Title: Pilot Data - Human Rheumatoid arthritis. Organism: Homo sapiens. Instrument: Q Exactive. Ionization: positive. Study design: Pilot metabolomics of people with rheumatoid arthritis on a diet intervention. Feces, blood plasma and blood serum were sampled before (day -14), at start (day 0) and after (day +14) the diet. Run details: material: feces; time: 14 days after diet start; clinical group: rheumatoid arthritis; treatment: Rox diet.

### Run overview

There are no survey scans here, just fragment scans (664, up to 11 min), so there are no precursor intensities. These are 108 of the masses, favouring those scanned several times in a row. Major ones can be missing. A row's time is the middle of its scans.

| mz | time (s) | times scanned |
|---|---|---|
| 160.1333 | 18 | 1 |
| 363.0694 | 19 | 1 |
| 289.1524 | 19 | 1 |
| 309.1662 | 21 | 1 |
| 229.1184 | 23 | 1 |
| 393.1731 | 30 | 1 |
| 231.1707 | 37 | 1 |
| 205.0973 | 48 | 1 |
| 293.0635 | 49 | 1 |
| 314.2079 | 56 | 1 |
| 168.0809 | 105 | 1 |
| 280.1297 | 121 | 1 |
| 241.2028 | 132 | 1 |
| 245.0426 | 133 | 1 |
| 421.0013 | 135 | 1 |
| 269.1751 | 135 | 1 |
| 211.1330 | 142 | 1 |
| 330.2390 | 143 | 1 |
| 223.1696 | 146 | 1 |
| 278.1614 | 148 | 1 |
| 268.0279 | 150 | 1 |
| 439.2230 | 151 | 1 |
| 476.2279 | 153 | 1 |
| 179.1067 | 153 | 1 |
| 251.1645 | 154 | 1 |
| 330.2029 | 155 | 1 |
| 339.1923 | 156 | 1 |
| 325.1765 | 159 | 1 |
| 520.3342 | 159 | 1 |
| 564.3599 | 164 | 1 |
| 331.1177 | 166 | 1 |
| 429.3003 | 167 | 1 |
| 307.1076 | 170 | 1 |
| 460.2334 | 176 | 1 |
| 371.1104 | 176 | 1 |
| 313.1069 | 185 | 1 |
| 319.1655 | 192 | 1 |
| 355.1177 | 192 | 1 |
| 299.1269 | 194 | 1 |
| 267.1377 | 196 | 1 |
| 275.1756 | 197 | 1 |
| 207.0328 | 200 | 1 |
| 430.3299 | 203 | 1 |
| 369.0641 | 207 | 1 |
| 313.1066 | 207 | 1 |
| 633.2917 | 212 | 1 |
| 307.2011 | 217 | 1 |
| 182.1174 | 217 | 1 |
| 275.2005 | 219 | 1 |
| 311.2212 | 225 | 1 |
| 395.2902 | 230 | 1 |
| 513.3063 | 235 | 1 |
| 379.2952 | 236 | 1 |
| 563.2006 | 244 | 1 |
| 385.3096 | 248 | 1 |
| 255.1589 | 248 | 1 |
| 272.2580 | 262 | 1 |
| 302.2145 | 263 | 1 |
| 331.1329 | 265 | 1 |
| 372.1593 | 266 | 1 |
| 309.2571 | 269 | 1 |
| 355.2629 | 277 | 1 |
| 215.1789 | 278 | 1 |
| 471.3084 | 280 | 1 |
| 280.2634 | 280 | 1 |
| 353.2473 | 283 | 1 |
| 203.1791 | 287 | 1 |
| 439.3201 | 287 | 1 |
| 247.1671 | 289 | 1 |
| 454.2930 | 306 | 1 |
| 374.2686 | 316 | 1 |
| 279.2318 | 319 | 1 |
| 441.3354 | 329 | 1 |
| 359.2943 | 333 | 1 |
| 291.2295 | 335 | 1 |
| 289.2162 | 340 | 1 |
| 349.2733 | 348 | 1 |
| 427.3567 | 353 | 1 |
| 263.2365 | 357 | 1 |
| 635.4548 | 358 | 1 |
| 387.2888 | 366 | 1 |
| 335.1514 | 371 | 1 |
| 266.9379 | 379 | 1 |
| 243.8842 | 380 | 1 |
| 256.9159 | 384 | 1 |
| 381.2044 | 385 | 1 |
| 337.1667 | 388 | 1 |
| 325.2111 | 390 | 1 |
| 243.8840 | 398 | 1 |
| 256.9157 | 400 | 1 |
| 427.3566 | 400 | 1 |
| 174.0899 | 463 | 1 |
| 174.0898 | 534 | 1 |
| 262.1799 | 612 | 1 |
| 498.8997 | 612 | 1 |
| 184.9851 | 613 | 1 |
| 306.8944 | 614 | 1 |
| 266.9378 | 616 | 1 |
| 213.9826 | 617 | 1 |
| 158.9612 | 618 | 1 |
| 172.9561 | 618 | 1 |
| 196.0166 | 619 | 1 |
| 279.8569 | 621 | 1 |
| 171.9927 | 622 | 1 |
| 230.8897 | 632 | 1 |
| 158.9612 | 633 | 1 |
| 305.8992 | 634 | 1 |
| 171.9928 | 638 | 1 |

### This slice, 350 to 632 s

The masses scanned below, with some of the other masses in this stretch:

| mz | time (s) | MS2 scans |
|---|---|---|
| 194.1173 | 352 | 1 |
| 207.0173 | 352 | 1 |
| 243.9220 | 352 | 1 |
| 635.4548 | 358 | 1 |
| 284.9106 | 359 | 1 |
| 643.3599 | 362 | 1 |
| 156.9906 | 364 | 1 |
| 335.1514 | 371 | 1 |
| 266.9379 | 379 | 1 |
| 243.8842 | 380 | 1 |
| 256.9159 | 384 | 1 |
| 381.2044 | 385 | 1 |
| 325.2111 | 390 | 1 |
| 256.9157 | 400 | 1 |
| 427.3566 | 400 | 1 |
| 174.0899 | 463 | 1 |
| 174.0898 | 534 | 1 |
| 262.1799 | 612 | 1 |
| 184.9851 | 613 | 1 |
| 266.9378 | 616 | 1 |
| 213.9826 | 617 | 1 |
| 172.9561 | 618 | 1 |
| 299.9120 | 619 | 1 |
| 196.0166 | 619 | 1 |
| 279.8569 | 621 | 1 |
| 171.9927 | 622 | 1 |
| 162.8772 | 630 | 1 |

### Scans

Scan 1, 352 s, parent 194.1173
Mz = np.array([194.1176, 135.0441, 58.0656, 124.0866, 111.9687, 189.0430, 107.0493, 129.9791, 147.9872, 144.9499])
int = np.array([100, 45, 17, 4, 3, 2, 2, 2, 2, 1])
Tentatively (4-carboxyphenyl)methyl-trimethylazanium, C[N+](C)(C)Cc1ccc(C(=O)O)cc1 (C11H16NO2, [M]+).
Fragment ions: 194.1176 C11H16NO2+ precursor | 135.0441 C8H7O2+ (C3H9N lost) | 107.0493 C7H7O+ (C4H9NO lost) | 58.0656 C3H8N+
Candidates for C11H16NO2 [M]+, with the chance of each: (4-carboxyphenyl)methyl-trimethylazanium, C[N+](C)(C)Cc1ccc(C(=O)O)cc1 (0.58) | (3-carboxyphenyl)methyl-trimethylazanium, C[N+](C)(C)Cc1cccc(C(=O)O)c1 (0.06) | something else (0.36)

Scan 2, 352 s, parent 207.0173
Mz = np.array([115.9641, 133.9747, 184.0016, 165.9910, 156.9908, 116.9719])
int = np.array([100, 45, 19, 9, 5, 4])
Reads as inorganic or metal-containing ion. A better scan would help confirm this.

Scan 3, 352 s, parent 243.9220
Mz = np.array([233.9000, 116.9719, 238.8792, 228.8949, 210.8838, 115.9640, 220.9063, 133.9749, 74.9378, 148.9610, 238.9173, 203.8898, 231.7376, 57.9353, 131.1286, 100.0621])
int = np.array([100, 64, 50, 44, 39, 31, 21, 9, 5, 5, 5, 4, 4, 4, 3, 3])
Reads as inorganic or metal-containing ion.

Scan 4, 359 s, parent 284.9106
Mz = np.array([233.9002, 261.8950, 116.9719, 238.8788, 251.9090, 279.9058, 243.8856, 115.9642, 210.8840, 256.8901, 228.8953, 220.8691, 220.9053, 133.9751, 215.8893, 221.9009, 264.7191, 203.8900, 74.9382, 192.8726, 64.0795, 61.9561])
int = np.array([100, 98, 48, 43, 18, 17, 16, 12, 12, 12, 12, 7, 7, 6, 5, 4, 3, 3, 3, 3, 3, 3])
Reads as inorganic or metal-containing ion.

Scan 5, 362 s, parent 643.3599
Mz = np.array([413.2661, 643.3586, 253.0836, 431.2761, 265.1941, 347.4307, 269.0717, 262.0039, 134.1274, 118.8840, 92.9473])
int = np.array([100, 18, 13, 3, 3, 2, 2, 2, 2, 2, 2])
Tentative composition C38H52NaO7+.
Fragment ions: 643.3586 C38H52NaO7+ precursor | 413.2661 C24H38NaO4+ | 253.0836 C14H14NaO3+

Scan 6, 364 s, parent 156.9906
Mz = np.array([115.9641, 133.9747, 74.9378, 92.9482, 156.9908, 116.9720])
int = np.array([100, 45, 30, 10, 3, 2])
Reads as inorganic or metal-containing ion.

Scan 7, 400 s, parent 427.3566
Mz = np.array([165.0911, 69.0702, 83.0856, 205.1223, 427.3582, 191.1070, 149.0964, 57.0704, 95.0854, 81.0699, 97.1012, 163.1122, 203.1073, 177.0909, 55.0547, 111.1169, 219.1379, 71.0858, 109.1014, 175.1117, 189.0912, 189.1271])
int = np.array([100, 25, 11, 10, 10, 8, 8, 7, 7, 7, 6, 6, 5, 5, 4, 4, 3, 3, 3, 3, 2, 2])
Ion C29H47O2+, likely [M+H]+ of C29H46O2; structure open.
Fragment ions: 427.3582 C29H47O2+ precursor | 205.1223 C13H17O2+ | 203.1073 C13H15O2+ | 191.1070 C12H15O2+ | 177.0909 C11H13O2+ | 165.0911 C10H13O2+ | 163.1122 C11H15O+ | 149.0964 C10H13O+ | 97.1012 C7H13+ | 95.0854 C7H11+ | 83.0856 C6H11+ | 81.0699 C6H9+ | 69.0702 C5H9+ | 57.0704 C4H9+
Candidates for C29H46O2 [M+H]+, with the chance of each: CC(C)=CCCC(C)=CCCC(C)CCCC1(C)CCc2c(C)c(O)c(C)c(C)c2O1 (0.49) | something else (0.51)

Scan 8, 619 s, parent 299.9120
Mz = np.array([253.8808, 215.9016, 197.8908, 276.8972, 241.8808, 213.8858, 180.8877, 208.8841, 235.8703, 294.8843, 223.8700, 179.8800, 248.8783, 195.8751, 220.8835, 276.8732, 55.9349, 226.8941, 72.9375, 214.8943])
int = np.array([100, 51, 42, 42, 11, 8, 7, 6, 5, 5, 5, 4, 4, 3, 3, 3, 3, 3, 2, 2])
Reads as inorganic or metal-containing ion.

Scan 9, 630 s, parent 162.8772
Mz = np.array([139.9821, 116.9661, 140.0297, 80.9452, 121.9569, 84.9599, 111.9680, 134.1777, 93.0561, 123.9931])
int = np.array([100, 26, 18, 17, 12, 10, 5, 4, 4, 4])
Reads as inorganic or metal-containing ion.

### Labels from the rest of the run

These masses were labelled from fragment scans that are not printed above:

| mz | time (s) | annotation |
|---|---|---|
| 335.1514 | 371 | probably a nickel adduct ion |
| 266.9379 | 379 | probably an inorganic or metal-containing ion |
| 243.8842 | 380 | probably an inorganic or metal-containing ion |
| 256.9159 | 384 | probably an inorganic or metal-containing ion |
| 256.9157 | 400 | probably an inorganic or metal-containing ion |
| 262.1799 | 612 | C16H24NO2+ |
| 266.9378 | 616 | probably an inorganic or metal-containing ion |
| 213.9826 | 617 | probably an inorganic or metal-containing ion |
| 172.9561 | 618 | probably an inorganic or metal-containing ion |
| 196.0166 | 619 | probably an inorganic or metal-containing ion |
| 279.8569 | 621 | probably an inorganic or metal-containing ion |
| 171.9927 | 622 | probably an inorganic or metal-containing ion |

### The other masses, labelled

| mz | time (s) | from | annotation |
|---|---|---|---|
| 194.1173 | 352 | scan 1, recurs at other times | tentatively (4-carboxyphenyl)methyl-trimethylazanium, C11H16NO2 [M]+, usually a lab contaminant (perhaps background, or a peak's tail) |
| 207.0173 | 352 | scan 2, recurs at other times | probably an inorganic or metal-containing ion (perhaps background, or a peak's tail) |
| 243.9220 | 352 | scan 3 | probably an inorganic or metal-containing ion |
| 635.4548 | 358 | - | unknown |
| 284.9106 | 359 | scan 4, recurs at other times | probably an inorganic or metal-containing ion (perhaps background, or a peak's tail) |
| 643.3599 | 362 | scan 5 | tentatively C38H52NaO7+ |
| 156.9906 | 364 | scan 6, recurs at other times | probably an inorganic or metal-containing ion (perhaps background, or a peak's tail) |
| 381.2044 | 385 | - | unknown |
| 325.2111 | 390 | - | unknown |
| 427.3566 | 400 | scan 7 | probably C29H46O2 [M+H]+ |
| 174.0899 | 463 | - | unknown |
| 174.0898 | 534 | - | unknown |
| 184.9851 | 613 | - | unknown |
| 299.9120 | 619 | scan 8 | probably an inorganic or metal-containing ion |
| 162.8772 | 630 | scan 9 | probably an inorganic or metal-containing ion |